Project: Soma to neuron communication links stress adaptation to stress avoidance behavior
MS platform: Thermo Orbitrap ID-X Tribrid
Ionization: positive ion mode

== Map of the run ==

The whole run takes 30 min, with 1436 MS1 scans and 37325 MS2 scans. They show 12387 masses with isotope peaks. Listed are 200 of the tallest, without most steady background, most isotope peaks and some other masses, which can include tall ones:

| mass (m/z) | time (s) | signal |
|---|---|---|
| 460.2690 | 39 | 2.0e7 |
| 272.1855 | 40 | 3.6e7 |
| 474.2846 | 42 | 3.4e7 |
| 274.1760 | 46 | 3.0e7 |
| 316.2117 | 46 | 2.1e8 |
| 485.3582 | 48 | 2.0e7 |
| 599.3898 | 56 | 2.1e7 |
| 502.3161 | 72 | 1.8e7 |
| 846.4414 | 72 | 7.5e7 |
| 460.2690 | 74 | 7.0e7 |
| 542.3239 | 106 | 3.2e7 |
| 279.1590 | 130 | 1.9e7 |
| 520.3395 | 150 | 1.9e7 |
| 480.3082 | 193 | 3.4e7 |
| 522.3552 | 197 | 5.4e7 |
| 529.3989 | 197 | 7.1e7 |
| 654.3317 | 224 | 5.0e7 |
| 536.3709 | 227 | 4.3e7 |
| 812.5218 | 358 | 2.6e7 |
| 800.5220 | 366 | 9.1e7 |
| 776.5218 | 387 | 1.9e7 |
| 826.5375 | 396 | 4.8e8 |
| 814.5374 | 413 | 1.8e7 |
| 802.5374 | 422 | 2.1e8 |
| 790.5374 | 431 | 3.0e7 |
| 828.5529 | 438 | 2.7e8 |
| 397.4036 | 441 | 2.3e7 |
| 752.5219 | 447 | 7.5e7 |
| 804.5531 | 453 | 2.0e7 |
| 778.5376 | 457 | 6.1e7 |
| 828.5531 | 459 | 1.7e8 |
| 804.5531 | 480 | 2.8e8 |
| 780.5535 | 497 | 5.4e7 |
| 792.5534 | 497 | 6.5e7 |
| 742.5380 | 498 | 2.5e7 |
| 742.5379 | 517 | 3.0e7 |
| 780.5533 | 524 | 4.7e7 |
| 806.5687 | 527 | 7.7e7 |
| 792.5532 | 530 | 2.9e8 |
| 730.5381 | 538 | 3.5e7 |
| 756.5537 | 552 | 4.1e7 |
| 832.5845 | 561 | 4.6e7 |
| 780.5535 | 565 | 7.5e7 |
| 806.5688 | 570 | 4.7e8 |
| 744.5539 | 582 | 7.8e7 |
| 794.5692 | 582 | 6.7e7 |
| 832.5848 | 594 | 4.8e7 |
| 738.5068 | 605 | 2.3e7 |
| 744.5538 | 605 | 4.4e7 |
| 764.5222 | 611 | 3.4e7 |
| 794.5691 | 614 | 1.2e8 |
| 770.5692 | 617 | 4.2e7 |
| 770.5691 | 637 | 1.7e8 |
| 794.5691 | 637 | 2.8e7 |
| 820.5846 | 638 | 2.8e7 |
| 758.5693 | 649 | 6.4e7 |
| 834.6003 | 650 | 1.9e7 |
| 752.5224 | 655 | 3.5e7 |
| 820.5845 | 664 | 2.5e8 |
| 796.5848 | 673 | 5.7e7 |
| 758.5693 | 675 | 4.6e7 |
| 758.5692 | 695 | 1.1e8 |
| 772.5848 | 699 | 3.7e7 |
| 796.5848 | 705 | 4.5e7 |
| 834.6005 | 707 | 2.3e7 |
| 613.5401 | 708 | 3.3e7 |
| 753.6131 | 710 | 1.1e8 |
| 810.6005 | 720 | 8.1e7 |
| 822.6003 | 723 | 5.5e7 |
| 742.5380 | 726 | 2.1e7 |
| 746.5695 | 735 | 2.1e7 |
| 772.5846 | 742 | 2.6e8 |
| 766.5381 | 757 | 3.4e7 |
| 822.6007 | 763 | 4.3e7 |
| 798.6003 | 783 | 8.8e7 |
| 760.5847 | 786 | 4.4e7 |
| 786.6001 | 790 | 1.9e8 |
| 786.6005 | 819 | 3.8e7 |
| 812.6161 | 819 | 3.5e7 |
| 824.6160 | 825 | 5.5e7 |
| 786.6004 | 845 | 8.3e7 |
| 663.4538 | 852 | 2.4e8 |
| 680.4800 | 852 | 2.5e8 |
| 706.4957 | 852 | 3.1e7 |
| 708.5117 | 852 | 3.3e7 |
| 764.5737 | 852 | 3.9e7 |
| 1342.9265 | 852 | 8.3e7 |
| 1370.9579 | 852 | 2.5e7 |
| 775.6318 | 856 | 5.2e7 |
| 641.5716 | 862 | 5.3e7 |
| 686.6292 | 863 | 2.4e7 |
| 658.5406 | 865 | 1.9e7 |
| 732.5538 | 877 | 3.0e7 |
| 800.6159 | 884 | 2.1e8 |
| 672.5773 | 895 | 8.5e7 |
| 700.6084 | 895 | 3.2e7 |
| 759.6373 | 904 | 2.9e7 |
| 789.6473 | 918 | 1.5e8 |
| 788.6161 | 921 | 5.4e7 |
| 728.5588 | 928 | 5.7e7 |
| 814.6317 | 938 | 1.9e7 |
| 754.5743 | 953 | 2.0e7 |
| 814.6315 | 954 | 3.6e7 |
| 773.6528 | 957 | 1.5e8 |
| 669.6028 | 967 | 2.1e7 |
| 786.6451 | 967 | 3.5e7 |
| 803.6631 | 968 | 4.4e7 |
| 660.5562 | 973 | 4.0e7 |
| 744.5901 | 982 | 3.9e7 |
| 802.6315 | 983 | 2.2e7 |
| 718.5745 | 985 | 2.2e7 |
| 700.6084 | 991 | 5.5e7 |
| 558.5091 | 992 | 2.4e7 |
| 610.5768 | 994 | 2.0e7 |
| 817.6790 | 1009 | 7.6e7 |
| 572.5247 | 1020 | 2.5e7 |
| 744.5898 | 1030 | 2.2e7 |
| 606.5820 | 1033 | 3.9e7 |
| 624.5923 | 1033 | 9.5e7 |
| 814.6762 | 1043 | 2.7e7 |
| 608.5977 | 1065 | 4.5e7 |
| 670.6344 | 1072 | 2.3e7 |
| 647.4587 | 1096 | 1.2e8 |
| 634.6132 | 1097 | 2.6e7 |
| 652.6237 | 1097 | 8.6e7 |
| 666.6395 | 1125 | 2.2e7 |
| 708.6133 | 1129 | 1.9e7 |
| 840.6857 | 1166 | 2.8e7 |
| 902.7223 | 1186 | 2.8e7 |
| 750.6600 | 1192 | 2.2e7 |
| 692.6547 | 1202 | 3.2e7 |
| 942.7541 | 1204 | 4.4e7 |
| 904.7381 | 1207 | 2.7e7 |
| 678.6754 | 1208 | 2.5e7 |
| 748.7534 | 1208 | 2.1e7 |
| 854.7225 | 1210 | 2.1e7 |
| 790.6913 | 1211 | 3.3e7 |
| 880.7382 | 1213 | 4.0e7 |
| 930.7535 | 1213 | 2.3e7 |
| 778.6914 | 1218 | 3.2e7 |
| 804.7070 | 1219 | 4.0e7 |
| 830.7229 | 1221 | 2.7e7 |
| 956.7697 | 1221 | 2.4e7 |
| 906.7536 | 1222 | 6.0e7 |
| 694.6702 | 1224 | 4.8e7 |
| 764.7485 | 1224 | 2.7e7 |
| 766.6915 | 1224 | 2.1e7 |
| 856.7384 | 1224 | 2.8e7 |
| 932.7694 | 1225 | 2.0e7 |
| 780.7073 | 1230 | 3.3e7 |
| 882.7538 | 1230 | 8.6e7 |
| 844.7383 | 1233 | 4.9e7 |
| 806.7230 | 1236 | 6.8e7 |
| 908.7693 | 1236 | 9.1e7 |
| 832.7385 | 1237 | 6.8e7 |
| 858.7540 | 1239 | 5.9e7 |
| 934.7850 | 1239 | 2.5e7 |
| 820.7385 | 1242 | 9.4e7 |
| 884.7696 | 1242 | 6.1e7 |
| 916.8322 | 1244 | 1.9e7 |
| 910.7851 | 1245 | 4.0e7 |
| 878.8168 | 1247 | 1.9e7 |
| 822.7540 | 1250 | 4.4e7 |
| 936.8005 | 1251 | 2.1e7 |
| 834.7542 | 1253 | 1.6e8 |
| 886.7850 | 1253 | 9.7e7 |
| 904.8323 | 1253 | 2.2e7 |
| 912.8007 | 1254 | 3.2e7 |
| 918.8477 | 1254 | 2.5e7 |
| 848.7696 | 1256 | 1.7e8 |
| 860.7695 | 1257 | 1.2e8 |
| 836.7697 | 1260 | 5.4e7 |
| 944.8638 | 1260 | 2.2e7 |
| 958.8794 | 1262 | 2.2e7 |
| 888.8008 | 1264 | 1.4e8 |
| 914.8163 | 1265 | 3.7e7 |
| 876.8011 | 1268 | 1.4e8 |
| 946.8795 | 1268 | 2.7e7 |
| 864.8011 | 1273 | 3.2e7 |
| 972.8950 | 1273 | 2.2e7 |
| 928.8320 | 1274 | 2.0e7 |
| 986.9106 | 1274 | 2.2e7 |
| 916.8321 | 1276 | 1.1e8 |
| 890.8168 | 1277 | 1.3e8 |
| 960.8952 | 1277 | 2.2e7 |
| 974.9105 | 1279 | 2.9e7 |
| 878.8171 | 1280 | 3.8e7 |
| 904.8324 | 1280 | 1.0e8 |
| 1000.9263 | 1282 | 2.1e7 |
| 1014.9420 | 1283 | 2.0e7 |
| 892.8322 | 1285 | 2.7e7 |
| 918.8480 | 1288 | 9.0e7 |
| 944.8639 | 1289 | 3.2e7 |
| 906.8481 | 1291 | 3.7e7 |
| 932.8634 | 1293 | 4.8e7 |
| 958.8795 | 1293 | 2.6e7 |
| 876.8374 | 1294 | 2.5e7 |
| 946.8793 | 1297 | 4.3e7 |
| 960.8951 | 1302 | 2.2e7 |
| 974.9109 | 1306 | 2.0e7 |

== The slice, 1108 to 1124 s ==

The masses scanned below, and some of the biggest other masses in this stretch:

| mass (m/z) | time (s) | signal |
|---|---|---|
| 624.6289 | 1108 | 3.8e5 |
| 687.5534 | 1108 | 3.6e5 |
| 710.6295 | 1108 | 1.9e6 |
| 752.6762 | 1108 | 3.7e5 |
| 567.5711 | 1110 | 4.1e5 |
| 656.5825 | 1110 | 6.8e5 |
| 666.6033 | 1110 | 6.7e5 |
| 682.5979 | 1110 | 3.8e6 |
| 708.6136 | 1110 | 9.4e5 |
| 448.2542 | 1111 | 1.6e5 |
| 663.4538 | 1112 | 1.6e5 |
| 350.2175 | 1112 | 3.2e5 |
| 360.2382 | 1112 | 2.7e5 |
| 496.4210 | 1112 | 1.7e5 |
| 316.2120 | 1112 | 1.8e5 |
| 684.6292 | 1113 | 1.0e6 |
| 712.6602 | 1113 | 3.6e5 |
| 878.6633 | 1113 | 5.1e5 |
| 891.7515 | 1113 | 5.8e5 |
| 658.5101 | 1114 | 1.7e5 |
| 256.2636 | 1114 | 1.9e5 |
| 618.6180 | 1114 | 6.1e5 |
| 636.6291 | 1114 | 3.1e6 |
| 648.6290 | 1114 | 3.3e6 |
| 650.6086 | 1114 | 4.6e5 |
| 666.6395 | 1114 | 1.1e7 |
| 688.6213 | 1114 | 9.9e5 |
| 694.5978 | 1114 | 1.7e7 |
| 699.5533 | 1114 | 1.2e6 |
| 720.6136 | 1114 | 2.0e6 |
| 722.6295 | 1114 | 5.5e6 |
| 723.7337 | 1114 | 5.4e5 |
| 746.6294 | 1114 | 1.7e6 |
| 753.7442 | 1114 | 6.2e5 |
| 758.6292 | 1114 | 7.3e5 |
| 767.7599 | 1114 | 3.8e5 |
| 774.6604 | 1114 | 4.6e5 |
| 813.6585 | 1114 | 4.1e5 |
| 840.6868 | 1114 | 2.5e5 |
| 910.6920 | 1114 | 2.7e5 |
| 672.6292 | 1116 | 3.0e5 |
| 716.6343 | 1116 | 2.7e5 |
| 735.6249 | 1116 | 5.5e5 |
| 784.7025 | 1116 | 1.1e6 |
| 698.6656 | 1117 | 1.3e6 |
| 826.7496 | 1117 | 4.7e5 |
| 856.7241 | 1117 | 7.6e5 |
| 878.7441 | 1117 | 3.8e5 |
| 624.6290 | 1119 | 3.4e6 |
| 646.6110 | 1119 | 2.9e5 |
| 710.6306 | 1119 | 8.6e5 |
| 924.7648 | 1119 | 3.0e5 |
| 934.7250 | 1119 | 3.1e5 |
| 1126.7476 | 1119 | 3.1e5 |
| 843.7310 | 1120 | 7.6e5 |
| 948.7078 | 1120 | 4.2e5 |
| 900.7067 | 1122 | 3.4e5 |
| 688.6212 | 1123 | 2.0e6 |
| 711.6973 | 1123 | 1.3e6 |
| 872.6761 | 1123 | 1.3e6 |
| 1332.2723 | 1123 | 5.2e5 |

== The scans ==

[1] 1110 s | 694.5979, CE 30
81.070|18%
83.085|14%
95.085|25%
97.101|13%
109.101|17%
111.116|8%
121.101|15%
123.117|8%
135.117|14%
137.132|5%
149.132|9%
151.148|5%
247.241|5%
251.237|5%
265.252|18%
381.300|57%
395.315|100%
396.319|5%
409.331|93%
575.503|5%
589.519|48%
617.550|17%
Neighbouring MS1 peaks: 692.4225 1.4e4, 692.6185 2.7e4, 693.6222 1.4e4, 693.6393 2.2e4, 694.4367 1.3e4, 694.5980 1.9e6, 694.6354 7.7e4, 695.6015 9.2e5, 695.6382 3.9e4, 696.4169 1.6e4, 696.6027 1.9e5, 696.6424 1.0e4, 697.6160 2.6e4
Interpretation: Best ion formula, uncertain: C42H80NO6+.
Peaks: 81.070 C6H9+; 83.085 C6H11+; 95.085 C7H11+; 97.101 C7H13+; 109.101 C8H13+; 111.116 C8H15+; 121.101 C9H13+; 123.117 C9H15+; 135.117 C10H15+; 137.132 C10H17+; 149.132 C11H17+; 151.148 C11H19+; 247.241 C18H31+; 251.237 C17H31O+; 265.252 C18H33O+; 381.300 C23H41O4+; 395.315 C24H43O4+; 409.331 C25H45O4+; 575.503 C37H67O4+ loss of C5H13NO2; 589.519 C38H69O4+ loss of C4H11NO2; 617.550 C40H73O4+ loss of C2H7NO2

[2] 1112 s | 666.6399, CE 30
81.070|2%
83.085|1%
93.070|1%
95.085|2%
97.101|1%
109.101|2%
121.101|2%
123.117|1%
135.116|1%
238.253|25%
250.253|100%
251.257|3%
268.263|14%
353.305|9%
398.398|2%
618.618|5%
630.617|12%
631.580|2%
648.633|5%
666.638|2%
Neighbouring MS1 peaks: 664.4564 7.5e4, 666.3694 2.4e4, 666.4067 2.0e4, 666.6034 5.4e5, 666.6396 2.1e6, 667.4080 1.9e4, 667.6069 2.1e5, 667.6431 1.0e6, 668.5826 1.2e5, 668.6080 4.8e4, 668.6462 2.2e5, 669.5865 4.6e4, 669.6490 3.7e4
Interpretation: The ion is C42H84NO4+. (p = 1.00).
Peaks: 238.253 C16H32N+; 250.253 C17H32N+; 268.263 C17H34NO+; 353.305 C22H41O3+; 618.618 C41H80NO2+ loss of CH4O2; 630.617 C42H80NO2+ loss of 2 H2O; 666.638 C42H84NO4+ precursor

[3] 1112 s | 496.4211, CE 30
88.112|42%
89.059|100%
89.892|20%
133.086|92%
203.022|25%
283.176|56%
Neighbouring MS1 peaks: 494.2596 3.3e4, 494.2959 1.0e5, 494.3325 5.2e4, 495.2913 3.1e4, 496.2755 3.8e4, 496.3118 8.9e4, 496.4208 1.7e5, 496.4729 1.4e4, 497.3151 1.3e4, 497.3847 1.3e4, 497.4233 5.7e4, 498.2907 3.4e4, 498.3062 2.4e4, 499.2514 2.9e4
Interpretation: The ion is C26H58NO7+. (p = 0.92)

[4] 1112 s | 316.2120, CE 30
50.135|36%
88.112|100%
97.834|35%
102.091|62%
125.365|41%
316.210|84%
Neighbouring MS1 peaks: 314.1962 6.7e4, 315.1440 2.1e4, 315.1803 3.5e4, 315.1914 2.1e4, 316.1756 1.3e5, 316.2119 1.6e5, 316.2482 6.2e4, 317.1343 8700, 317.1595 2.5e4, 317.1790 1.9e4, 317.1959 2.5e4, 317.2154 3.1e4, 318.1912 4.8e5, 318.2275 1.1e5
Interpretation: The ion is C16H30NO5+. A better scan would help confirm this. (p = 0.91) The spectrum may be mixed.
Peaks: 88.112 C5H14N+; 102.091 C5H12NO+; 316.210 C16H30NO5+ precursor

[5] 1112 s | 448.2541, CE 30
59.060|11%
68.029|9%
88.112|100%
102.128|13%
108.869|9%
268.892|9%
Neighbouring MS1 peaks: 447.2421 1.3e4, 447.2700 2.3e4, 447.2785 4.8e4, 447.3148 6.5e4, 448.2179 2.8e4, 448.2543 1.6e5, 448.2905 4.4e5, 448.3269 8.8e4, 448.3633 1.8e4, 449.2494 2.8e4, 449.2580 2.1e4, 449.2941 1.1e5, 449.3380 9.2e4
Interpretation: Small ions: 88.112 C5H14N+, 59.060 C2H7N2+. No formula scored well. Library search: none. The spectrum may be mixed.

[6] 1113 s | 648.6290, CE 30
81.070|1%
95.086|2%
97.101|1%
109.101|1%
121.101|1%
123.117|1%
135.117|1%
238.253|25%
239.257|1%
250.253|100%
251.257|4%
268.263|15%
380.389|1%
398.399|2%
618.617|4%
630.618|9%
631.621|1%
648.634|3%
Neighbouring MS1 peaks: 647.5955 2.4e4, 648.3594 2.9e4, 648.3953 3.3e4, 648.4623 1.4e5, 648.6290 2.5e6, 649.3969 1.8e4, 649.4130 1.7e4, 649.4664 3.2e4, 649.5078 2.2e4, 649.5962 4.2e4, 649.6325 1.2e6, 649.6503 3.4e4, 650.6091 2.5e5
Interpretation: Elutes with scan 2, and together they fit one molecule, C42H83NO4, as [M+H]+ there and [M+H-H2O]+ here. That would make the ion C42H82NO3+.
Peaks: 238.253 C16H32N+; 250.253 C17H32N+; 268.263 C17H34NO+; 630.618 C42H80NO2+ loss of H2O; 648.634 C42H82NO3+ precursor

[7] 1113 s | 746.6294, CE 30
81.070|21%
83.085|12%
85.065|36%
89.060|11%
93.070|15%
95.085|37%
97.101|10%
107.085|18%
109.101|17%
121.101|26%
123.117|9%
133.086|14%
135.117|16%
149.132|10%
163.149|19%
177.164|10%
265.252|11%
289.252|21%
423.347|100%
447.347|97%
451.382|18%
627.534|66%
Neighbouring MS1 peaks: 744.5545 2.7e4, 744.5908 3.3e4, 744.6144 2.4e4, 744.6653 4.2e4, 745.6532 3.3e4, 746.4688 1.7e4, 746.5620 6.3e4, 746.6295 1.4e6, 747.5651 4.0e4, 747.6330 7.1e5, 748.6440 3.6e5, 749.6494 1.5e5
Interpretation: Best ion formula, uncertain: C46H84NO6+.
Peaks: 81.070 C6H9+; 83.085 C6H11+; 85.065 C5H9O+; 93.070 C7H9+; 95.085 C7H11+; 97.101 C7H13+; 107.085 C8H11+; 109.101 C8H13+; 121.101 C9H13+; 123.117 C9H15+; 135.117 C10H15+; 149.132 C11H17+; 163.149 C12H19+; 177.164 C13H21+; 265.252 C18H33O+; 289.252 C20H33O+; 423.347 C26H47O4+; 447.347 C28H47O4+; 627.534 C41H71O4+ loss of C5H13NO2

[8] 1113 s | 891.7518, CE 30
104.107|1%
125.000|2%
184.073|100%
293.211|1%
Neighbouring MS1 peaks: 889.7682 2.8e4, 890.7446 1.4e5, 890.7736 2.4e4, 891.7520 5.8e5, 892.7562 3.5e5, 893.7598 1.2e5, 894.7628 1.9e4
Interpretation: Best ion formula, uncertain: C50H104N2O8P+. (p = 0.65).
Peaks: 184.073 C5H15NO4P+

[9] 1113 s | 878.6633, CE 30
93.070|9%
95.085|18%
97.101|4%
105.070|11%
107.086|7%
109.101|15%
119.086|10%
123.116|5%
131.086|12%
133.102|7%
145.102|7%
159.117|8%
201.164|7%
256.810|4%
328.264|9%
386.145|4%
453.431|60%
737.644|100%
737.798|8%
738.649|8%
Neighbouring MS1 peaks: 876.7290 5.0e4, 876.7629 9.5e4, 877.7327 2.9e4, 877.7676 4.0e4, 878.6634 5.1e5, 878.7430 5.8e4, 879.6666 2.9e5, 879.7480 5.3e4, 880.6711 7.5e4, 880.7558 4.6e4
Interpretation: [M+H]+ of PE 46:5, C51H92NO8P (rule-based lipid annotation).
Peaks: 93.070 C7H9+; 95.085 C7H11+; 97.101 C7H13+; 105.070 C8H9+; 107.086 C8H11+; 109.101 C8H13+; 119.086 C9H11+; 123.116 C9H15+; 131.086 C10H11+; 133.102 C10H13+; 145.102 C11H13+; 159.117 C12H15+; 201.164 C15H21+; 453.431 C32H55N+•; 737.644 C49H85O4+ loss of C2H8NO4P

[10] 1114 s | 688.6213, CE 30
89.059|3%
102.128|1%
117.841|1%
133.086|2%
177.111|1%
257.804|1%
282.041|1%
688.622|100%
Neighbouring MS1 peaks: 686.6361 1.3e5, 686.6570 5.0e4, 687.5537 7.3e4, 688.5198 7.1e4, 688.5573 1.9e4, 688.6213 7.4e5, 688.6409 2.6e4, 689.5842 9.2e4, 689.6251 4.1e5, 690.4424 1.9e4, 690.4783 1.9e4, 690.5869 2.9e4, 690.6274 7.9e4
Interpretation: Comes out with scan 2, and together they fit one molecule, C42H83NO4, as [M+H]+ there and [M+Na]+ here. Tentatively the lipid Cer 42:1;O3 (C42H83NO4, [M+Na]+). (p = 0.58).
Peaks: 102.128 C6H16N+; 688.622 C42H83NNaO4+ precursor

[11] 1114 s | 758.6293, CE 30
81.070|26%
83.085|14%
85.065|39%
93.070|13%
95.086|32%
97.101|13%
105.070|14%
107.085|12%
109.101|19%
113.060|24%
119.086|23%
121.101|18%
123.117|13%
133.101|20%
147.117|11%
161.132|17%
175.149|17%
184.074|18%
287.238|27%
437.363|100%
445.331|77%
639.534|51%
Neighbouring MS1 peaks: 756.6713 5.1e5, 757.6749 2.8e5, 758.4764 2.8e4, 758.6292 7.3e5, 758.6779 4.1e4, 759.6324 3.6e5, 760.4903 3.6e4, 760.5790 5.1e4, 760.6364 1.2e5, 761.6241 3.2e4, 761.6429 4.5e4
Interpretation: Likely formula C47H80O6 ([M+NH4]+, ion C47H84NO6+). (p = 0.82).
Peaks: 81.070 C6H9+; 83.085 C6H11+; 85.065 C5H9O+; 93.070 C7H9+; 95.086 C7H11+; 97.101 C7H13+; 105.070 C8H9+; 107.085 C8H11+; 109.101 C8H13+; 113.060 C6H9O2+; 119.086 C9H11+; 121.101 C9H13+; 123.117 C9H15+; 133.101 C10H13+; 147.117 C11H15+; 161.132 C12H17+; 175.149 C13H19+; 437.363 C27H49O4+; 445.331 C28H45O4+; 639.534 C42H71O4+ loss of C5H13NO2

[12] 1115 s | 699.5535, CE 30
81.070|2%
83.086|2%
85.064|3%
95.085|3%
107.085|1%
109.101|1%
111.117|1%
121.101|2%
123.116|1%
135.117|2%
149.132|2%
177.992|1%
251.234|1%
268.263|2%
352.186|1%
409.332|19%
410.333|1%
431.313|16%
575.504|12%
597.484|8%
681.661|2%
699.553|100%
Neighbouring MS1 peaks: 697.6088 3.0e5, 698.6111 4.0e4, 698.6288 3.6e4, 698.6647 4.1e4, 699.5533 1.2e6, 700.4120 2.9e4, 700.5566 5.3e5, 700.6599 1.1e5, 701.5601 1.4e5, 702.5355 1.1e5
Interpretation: Best ion formula, uncertain: C42H76NaO6+.

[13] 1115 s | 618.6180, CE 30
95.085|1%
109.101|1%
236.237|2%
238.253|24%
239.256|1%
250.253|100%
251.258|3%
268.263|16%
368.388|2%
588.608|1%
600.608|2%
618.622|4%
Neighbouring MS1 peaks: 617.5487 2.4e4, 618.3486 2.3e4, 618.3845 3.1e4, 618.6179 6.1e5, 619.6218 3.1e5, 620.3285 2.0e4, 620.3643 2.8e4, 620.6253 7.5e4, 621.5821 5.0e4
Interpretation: The ion is C41H80NO2+. (p = 1.00).
Peaks: 238.253 C16H32N+; 250.253 C17H32N+; 268.263 C17H34NO+; 618.622 C41H80NO2+ precursor

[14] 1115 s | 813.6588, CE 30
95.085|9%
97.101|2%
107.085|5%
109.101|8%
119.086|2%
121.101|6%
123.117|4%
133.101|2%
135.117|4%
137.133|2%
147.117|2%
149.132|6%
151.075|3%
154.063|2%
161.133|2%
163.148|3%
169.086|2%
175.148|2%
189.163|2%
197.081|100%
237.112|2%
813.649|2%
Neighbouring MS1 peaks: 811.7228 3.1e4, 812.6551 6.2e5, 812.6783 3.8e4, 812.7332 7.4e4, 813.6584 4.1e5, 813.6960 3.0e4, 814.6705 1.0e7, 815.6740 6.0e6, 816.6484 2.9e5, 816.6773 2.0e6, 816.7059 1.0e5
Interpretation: Small ions: 149.132 C11H17+, 121.101 C9H13+, 109.101 C8H13+, 95.085 C7H11+. No formula scored well. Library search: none.

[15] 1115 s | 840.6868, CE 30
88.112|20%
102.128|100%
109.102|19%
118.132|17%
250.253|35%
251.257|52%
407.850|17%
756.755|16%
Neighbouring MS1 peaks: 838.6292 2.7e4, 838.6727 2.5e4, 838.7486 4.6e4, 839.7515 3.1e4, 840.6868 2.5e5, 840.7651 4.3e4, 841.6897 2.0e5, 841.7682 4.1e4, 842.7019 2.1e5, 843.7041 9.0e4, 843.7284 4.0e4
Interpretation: Small ions: 102.128 C6H16N+, 88.112 C5H14N+. No formula scored well. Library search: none.

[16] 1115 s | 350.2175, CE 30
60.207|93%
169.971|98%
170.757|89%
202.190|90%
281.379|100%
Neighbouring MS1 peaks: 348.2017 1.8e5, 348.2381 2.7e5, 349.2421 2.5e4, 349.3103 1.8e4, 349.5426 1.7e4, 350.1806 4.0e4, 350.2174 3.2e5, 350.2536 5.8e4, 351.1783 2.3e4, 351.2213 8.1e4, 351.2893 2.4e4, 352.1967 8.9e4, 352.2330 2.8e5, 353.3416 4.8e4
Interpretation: The ion is C16H32NO7+. A better scan would help confirm this. Some main peaks are unassigned, so the spectrum may be mixed.

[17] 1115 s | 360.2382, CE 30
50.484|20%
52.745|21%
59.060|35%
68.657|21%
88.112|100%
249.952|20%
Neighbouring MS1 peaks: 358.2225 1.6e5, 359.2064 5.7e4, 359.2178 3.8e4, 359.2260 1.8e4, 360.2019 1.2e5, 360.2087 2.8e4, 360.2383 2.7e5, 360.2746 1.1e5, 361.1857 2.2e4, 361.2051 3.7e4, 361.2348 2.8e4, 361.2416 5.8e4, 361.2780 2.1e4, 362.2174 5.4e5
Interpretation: Best ion formula, uncertain: C18H34NO6+. A better scan would help confirm this. Some main peaks are unassigned, so the spectrum may be mixed.

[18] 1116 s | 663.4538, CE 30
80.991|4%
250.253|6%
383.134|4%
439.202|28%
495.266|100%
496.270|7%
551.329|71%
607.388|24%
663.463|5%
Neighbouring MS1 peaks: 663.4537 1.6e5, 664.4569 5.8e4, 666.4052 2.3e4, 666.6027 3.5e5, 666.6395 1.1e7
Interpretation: C42H63O4P, seen as [M+H]+. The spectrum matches Tris(2,4-di-tert-butylphenyl)phosphate, CC(C)(C)c1ccc(OP(=O)(Oc2ccc(C(C)(C)C)cc2C(C)(C)C)Oc2ccc(C(C)(C)C)cc2C(C)(C)C)c(C(C)(C)C)c1 (MSI level 2).
Peaks: 439.202 C26H32O4P+; 495.266 C30H40O4P+ loss of C12H24; 551.329 C34H48O4P+ loss of C8H16

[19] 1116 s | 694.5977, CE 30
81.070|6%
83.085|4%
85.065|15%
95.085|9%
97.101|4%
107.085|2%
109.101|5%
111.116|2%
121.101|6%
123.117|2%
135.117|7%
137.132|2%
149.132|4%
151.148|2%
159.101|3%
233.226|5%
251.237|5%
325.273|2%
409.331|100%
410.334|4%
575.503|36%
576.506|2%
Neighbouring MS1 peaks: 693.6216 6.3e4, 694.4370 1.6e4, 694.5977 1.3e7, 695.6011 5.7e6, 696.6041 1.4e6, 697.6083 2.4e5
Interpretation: Likely formula C42H76O6 ([M+NH4]+, ion C42H80NO6+). (p = 0.98). Class: Glycerolipids.
Peaks: 81.070 C6H9+; 83.085 C6H11+; 85.065 C5H9O+; 95.085 C7H11+; 109.101 C8H13+; 121.101 C9H13+; 135.117 C10H15+; 233.226 C17H29+; 251.237 C17H31O+; 409.331 C25H45O4+; 575.503 C37H67O4+ loss of C5H13NO2

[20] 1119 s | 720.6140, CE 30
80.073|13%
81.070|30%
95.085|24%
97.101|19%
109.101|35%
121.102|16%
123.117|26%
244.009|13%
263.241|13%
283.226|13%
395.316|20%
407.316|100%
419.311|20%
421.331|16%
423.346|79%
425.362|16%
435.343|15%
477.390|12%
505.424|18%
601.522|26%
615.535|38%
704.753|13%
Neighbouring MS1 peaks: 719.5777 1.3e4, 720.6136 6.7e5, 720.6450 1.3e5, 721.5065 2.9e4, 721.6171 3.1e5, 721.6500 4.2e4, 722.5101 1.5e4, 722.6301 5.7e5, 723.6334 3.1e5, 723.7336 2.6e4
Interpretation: The ion is C44H82NO6+. (p = 0.92). Class: Glycerolipids.
Peaks: 81.070 C6H9+; 95.085 C7H11+; 97.101 C7H13+; 109.101 C8H13+; 121.102 C9H13+; 123.117 C9H15+; 283.226 C17H31O3+; 407.316 C25H43O4+; 421.331 C26H45O4+; 423.346 C26H47O4+; 425.362 C26H49O4+; 505.424 C32H57O4+; 601.522 C42H67NO+•; 615.535 C43H69NO+•

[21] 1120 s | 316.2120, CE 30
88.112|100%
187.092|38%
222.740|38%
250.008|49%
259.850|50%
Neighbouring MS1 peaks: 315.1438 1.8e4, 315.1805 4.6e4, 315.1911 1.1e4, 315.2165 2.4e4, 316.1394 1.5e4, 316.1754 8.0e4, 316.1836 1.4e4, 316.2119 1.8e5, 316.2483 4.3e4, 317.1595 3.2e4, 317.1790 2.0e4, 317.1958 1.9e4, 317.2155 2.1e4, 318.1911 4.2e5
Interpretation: Best ion formula, uncertain: C16H30NO5+. A better scan would help confirm this. Some main peaks are unassigned, so the spectrum may be mixed.

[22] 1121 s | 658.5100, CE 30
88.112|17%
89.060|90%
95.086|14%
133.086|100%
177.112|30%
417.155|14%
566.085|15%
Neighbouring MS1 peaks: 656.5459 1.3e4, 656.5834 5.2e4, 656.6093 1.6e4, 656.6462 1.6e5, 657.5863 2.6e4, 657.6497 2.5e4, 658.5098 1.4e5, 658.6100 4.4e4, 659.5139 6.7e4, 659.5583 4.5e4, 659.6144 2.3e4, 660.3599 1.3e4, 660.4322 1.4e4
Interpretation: Likely formula C33H68O11 ([M+NH4]+, ion C33H72NO11+). (p = 0.75).
Candidates for C33H68O11 [M+NH4]+, with the chance of each: C13-Alcohol-10-ethoxylate, CCCCCCCCCCCCCOCCOCCOCCOCCOCCOCCOCCOCCOCCOCCO 0.22; CCCCCCCCCCCC(C)OCCOCCOCCOCCOCCOCCOCCOCCOCCOCCO 0.20; CC(C)CCCCCCCCCCOCCOCCOCCOCCOCCOCCOCCOCCOCCOCCO 0.05; other 0.53
Peaks: 89.060 C4H9O2+; 95.086 C7H11+; 133.086 C6H13O3+; 177.112 C8H17O4+

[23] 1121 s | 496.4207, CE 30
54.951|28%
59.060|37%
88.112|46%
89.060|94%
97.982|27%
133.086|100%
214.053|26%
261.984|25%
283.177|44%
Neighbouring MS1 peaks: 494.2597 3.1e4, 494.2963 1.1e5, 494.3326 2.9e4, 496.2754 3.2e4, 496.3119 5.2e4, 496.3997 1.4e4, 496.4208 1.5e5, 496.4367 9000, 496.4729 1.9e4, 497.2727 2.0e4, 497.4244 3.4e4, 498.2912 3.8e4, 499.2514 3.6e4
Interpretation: The ion is C26H58NO7+. A better scan would help confirm this. (p = 0.96)

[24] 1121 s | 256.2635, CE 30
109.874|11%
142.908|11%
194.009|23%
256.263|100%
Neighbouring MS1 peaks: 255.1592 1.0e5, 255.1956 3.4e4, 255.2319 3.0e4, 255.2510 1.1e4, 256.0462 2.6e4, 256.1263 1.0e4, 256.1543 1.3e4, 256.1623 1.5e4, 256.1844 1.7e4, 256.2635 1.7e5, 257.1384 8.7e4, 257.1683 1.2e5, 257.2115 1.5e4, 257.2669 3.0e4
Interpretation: Best ion formula, uncertain: C16H34NO+. May be an in-source fragment.

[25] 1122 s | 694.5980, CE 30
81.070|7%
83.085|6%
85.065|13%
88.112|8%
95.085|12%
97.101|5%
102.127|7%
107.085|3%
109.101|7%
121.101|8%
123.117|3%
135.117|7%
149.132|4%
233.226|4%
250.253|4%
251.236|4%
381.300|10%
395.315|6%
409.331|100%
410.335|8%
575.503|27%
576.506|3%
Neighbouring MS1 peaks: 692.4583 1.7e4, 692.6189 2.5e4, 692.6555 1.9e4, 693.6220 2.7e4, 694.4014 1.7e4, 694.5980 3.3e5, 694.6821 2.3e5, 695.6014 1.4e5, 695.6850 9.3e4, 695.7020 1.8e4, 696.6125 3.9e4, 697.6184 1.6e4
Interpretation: The ion is C42H80NO6+. (p = 0.98).
Peaks: 81.070 C6H9+; 83.085 C6H11+; 85.065 C5H9O+; 95.085 C7H11+; 97.101 C7H13+; 109.101 C8H13+; 121.101 C9H13+; 135.117 C10H15+; 233.226 C17H29+; 251.236 C17H31O+; 381.300 C23H41O4+; 395.315 C24H43O4+; 409.331 C25H45O4+; 575.503 C37H67O4+ loss of C5H13NO2

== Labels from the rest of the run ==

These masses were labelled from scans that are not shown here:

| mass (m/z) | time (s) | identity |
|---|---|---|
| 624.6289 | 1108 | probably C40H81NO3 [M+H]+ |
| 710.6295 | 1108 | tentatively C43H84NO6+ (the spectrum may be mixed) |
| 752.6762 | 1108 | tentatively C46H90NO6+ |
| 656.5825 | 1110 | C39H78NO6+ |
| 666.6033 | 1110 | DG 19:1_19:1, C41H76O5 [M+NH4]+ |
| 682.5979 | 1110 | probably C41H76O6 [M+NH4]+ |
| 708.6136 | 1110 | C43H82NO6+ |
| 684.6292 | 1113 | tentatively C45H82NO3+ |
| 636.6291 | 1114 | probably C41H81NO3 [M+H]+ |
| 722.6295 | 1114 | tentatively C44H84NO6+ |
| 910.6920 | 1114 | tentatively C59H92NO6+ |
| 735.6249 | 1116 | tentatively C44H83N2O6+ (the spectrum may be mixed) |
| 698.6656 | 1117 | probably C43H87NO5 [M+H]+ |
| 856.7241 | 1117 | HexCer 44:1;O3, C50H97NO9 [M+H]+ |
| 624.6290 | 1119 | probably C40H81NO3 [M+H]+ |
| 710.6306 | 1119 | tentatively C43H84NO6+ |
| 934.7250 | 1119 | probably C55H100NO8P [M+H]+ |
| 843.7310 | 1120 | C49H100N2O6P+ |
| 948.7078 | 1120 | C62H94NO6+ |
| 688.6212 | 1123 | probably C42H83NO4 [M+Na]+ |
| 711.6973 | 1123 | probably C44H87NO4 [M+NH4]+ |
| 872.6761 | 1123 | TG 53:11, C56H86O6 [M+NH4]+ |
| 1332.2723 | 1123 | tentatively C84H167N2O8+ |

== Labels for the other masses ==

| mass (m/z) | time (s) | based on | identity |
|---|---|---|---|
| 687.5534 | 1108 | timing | probably [M+Na]+ of the molecule that gives 682.5979 (C41H76O6) |
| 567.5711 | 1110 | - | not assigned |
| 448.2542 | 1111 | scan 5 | not assigned |
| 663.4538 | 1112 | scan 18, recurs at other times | putatively Tris(2,4-di-tert-butylphenyl)phosphate, C42H63O4P [M+H]+, usually a lab contaminant (perhaps background, or a peak's tail) |
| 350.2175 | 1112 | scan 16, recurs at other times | probably C16H32NO7+ (the spectrum may be mixed) (perhaps background, or a peak's tail) |
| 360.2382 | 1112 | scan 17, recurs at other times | tentatively C18H34NO6+ (the spectrum may be mixed) (perhaps background, or a peak's tail) |
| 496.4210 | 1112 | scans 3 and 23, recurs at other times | C26H58NO7+ (perhaps background, or a peak's tail) |
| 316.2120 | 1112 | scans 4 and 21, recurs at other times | probably C16H30NO5+ (the spectrum may be mixed) (perhaps background, or a peak's tail) |
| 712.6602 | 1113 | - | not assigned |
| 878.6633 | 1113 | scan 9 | PE 46:5, C51H92NO8P [M+H]+ |
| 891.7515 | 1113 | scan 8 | tentatively C50H104N2O8P+ |
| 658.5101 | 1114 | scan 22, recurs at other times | probably C33H68O11 [M+NH4]+ (perhaps background, or a peak's tail) |
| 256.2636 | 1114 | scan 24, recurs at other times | tentatively C16H34NO+ (perhaps background, or a peak's tail) |
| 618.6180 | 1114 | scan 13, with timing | probably [M+H-H2O]+ of the molecule that gives 636.6291 (C41H81NO3) |
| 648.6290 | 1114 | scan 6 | C42H82NO3+ |
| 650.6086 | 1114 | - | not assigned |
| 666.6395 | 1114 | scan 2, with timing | probably [M+H]+ of the molecule that gives 688.6213 (tentatively Cer 42:1;O3) |
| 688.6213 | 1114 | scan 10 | tentatively Cer 42:1;O3, C42H83NO4 [M+Na]+ |
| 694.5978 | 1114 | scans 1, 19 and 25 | probably C42H76O6 [M+NH4]+ |
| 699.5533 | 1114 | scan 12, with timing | probably [M+Na]+ of the molecule that gives 694.5978 (C42H76O6) |
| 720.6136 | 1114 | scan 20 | C44H82NO6+ |
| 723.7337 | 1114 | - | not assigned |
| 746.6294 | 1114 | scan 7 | tentatively C46H84NO6+ |
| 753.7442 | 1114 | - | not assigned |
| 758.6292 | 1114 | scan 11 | probably C47H80O6 [M+NH4]+ |
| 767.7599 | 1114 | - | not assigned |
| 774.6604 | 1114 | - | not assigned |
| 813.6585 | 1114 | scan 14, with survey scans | probably an isotope peak of 812.6551 |
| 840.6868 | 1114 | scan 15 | not assigned |
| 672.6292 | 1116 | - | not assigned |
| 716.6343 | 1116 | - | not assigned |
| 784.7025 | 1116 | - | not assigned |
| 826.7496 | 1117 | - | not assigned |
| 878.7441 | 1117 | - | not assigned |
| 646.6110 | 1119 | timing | probably [M+Na]+ of the molecule that gives 624.6290 (C40H81NO3) |
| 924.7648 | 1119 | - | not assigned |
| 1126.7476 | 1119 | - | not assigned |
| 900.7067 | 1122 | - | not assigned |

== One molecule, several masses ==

- At 1110 s, 2 masses probably come from one molecule, C41H76O6: 682.5979 [M+NH4]+ and 687.5534 [M+Na]+.
- At 1114 s, 2 masses probably come from one molecule, tentatively Cer 42:1;O3 (C42H83NO4): 688.6213 [M+Na]+ and 666.6395 [M+H]+.
- At 1114 s, 2 masses probably come from one molecule, C42H76O6: 694.5978 [M+NH4]+ and 699.5533 [M+Na]+.
- At 1114 s, 2 masses probably come from one molecule, C41H81NO3: 636.6291 [M+H]+ and 618.6180 [M+H-H2O]+.
- At 1119 s, 2 masses probably come from one molecule, C40H81NO3: 624.6290 [M+H]+ and 646.6110 [M+Na]+.